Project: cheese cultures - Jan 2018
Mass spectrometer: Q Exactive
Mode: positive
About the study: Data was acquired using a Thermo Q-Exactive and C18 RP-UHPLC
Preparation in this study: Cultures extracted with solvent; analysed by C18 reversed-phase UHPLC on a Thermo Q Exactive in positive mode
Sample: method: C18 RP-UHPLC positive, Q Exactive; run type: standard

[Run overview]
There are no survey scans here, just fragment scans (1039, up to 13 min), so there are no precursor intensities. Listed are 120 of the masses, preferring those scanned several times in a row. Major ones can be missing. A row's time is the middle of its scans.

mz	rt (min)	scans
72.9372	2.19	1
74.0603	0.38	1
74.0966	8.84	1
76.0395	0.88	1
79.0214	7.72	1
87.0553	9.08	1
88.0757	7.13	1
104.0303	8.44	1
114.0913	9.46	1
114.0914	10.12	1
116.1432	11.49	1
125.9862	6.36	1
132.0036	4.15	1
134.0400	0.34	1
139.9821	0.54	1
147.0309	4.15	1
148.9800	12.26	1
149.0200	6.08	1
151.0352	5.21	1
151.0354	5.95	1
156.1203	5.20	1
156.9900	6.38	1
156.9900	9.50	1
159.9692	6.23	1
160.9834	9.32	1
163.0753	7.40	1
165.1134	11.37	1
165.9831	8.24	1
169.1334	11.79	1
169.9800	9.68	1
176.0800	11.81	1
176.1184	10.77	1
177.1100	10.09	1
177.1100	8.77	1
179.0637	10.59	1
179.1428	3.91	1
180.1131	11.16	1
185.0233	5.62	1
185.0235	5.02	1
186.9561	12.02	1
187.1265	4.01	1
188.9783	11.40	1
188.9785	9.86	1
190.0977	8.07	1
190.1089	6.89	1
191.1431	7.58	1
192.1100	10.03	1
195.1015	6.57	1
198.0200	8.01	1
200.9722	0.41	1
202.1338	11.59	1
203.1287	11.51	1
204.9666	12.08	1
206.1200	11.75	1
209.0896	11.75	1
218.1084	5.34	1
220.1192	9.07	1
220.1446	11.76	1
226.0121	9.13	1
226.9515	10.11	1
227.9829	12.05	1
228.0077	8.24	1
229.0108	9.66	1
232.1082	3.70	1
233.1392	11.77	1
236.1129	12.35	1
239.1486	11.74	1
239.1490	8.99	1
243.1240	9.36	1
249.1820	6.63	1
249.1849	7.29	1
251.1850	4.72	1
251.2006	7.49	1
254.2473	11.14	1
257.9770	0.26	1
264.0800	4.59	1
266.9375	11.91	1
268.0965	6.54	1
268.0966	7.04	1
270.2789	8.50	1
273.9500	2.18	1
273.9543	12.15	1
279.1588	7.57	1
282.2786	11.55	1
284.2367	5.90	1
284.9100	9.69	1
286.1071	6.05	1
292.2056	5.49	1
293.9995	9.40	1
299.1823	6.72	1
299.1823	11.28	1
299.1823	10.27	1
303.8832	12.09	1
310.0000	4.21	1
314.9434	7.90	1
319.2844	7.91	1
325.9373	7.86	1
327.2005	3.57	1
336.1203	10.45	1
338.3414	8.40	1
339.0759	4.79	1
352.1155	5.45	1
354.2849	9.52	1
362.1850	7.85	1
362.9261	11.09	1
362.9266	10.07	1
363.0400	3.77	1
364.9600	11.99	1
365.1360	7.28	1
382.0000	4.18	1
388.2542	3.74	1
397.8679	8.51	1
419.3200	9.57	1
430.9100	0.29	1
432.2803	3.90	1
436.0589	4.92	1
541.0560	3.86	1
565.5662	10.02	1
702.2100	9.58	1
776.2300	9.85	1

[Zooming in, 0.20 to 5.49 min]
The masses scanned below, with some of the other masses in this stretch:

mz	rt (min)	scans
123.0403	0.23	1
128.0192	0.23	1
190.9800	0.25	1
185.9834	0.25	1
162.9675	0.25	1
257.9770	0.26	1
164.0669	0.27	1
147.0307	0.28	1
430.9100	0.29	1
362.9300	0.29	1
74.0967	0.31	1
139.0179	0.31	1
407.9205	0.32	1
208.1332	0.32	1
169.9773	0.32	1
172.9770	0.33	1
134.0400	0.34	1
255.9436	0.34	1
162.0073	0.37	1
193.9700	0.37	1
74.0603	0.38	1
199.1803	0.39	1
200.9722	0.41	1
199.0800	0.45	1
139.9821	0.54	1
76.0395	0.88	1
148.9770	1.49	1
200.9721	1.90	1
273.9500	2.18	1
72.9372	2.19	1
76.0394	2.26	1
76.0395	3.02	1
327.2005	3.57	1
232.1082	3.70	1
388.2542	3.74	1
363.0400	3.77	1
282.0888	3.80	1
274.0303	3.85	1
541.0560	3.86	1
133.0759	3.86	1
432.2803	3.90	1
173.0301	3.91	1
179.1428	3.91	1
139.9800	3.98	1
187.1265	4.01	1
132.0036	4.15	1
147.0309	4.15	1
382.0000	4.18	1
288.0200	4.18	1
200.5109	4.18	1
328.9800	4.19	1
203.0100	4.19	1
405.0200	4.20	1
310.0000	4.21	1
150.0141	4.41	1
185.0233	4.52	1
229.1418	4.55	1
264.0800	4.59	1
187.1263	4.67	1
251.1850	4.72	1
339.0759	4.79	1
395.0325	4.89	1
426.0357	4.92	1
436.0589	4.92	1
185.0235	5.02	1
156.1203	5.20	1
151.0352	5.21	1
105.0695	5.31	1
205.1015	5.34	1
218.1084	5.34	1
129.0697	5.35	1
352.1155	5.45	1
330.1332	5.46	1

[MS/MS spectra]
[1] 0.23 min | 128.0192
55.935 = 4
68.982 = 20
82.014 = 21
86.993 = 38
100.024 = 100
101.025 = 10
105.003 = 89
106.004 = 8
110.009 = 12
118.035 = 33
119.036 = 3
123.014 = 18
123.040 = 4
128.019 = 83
Probably not a sample metabolite as such: magnesium adduct ion, MgC3H6NO3+.

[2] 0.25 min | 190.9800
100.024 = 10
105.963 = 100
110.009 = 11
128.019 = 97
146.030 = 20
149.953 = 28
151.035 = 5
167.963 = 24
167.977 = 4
Reads as inorganic or metal-containing ion. A better scan would help confirm this.

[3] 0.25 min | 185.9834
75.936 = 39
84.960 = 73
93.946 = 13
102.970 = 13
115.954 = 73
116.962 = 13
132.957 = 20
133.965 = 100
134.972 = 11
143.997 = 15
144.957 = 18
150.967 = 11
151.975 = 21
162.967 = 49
Reads as inorganic or metal-containing ion.

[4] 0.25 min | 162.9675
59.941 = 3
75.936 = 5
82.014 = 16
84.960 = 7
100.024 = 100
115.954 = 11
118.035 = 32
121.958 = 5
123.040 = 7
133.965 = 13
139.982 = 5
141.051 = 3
Reads as inorganic or metal-containing ion.

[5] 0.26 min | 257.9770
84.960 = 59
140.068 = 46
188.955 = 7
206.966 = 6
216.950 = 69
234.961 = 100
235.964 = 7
Reads as inorganic or metal-containing ion.

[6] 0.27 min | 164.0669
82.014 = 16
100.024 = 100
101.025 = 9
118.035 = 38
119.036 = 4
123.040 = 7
Probably not a sample metabolite as such: magnesium adduct ion, MgC6H10N3O+.

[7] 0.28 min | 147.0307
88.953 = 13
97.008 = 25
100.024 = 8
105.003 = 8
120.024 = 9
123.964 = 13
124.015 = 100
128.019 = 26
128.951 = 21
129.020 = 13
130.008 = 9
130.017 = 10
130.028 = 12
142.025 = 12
Reads as inorganic or metal-containing ion. A better scan would help confirm this.

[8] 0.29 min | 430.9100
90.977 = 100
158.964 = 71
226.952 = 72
Reads as salt cluster ion.

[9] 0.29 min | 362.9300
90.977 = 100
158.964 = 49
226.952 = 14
Reads as salt cluster ion.

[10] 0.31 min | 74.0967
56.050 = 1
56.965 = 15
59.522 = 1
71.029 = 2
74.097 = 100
Best ion formula, uncertain: C4H12N+. A better scan would help confirm this.

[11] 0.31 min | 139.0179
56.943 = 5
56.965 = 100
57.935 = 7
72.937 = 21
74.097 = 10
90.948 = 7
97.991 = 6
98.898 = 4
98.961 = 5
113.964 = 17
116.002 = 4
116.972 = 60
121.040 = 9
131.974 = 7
Reads as inorganic or metal-containing ion.

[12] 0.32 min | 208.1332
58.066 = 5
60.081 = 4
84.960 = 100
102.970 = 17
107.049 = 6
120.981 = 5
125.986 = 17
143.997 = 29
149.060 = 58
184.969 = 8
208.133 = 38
Mass differences fit C3H9N to 149.060. Fragments: 149.060 C9H9O2+, 107.049 C7H7O+, 60.081 C3H10N+, 58.066 C3H8N+. Best ion formula, uncertain: C12H18NO2+. Much of the strong signal is not assigned to this ion.

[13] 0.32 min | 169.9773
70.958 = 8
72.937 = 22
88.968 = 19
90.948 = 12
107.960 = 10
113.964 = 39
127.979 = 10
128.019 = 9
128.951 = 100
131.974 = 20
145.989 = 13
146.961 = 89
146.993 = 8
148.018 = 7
Reads as inorganic or metal-containing ion.

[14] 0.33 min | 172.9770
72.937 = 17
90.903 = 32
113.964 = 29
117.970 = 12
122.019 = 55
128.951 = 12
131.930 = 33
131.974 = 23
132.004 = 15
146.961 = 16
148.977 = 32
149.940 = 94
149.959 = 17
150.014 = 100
Reads as inorganic or metal-containing ion.

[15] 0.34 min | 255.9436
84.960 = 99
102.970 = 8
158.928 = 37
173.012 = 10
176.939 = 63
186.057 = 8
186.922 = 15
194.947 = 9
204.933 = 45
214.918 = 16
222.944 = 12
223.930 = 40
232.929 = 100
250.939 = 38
Reads as inorganic or metal-containing ion.

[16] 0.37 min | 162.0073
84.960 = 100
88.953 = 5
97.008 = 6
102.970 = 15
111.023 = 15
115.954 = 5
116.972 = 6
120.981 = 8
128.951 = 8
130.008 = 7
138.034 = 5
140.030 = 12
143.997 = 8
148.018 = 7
Reads as inorganic or metal-containing ion.

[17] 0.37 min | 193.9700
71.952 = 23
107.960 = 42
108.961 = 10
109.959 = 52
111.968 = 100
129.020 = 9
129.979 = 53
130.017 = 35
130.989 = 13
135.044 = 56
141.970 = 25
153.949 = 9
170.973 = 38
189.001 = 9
Reads as inorganic or metal-containing ion.

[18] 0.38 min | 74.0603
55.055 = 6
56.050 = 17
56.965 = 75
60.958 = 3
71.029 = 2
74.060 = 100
Mass differences fit H2O to 56.050. Ion C3H8NO+, likely [M+H]+ of C3H7NO; structure open.

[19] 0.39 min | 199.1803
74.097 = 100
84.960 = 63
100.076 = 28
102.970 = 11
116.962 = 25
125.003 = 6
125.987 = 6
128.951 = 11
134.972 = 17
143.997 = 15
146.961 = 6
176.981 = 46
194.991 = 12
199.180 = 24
The ion is C11H23N2O+. A better scan would help confirm this. Much of the strong signal is not assigned to this ion.

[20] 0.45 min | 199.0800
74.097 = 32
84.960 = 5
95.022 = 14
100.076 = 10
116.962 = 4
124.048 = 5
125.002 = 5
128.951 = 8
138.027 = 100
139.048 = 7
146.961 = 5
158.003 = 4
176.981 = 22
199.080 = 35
No confident formula. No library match.

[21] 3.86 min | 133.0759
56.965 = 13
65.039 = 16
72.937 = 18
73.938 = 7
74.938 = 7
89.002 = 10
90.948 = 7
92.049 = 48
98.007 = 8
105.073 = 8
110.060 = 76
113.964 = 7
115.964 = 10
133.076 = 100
Best ion formula, uncertain: C8H9N2+. The call may need more than this one scan.

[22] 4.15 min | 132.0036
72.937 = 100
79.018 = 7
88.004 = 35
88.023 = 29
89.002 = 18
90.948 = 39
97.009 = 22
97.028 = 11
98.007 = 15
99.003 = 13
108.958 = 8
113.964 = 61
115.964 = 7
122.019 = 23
No confident formula. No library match.

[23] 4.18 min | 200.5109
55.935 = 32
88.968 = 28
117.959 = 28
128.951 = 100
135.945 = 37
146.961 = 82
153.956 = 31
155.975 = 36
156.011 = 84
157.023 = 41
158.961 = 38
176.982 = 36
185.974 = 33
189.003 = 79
Reads as inorganic or metal-containing ion.

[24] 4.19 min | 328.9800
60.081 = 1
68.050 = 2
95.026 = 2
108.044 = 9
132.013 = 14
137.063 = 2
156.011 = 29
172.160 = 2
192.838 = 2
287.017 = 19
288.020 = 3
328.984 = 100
No confident formula. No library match.

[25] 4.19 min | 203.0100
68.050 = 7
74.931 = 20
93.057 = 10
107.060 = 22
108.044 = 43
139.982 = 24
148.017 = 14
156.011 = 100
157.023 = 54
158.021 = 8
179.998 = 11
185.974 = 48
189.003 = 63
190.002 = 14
No confident formula. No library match.

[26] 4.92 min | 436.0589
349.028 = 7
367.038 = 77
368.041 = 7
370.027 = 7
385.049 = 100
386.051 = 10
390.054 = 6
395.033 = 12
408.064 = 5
No confident formula. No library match.

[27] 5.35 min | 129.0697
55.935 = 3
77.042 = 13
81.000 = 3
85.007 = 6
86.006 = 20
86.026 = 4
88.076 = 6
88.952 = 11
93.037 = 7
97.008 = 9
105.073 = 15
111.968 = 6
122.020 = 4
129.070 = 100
No confident formula. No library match.

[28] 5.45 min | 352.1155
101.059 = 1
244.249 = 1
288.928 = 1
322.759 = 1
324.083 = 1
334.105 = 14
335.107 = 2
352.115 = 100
Mass differences fit H2O to 334.105. Assigned ions: 334.105 C18H17NNaO4+, 324.083 C16H15NNaO5+, 101.059 C5H9O2+. Best ion formula, uncertain: C18H19NNaO5+.

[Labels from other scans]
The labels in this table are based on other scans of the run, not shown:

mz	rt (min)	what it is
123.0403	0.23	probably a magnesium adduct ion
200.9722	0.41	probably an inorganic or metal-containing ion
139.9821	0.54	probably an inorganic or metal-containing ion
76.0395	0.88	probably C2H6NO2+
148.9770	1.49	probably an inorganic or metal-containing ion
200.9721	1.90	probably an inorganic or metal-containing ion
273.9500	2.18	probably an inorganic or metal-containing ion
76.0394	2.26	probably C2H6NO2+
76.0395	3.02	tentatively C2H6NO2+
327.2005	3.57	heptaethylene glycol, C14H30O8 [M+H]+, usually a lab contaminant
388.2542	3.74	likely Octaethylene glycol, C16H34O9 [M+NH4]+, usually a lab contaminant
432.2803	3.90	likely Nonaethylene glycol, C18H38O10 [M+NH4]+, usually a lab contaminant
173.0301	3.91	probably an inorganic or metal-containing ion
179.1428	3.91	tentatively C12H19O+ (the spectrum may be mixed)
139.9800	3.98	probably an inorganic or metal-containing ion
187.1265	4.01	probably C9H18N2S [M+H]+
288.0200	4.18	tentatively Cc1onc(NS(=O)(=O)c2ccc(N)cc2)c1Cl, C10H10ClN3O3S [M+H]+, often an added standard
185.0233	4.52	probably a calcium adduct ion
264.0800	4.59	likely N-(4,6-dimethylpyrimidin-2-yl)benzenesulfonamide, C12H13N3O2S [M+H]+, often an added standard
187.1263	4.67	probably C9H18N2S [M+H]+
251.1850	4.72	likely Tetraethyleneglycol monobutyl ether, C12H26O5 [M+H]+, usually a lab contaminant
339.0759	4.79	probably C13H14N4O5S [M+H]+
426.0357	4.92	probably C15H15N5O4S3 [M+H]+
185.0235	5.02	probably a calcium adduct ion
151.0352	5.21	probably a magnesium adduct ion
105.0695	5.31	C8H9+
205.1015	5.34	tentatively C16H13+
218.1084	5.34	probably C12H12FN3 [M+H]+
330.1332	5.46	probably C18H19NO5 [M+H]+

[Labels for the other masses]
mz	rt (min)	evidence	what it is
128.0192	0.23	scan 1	probably a magnesium adduct ion
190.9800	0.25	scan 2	probably an inorganic or metal-containing ion
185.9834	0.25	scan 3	probably an inorganic or metal-containing ion
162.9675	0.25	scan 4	probably an inorganic or metal-containing ion
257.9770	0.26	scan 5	probably an inorganic or metal-containing ion
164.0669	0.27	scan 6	probably a magnesium adduct ion
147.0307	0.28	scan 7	probably an inorganic or metal-containing ion
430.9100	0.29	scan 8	probably a salt cluster ion
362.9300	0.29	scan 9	probably a salt cluster ion
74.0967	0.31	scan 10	tentatively C4H12N+
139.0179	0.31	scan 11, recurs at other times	probably an inorganic or metal-containing ion (perhaps background, or a peak's tail)
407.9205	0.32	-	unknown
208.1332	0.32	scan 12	tentatively C12H18NO2+ (the spectrum may be mixed)
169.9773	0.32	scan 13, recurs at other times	probably an inorganic or metal-containing ion (perhaps background, or a peak's tail)
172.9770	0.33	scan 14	probably an inorganic or metal-containing ion
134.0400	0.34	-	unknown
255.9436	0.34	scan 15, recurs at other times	probably an inorganic or metal-containing ion (perhaps background, or a peak's tail)
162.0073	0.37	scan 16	probably an inorganic or metal-containing ion
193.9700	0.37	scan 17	probably an inorganic or metal-containing ion
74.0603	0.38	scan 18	probably C3H7NO [M+H]+
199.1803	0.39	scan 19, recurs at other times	probably C11H23N2O+ (the spectrum may be mixed) (perhaps background, or a peak's tail)
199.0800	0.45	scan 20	unknown
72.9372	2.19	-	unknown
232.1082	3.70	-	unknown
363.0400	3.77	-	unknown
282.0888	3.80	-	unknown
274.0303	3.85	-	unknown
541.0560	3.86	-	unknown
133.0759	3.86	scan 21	tentatively C8H9N2+
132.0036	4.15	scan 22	unknown
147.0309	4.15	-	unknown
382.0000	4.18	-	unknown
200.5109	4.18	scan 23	probably an inorganic or metal-containing ion
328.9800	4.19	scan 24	unknown
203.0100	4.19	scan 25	unknown
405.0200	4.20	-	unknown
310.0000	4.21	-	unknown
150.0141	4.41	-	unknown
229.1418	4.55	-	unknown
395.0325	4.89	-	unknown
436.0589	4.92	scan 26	unknown
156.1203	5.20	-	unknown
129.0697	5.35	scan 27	unknown
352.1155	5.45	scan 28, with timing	probably [M+Na]+ of the molecule that gives 330.1332 (C18H19NO5)

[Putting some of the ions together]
- At 5.46 min, 2 masses probably come from one molecule, C18H19NO5: 330.1332 [M+H]+ and 352.1155 [M+Na]+.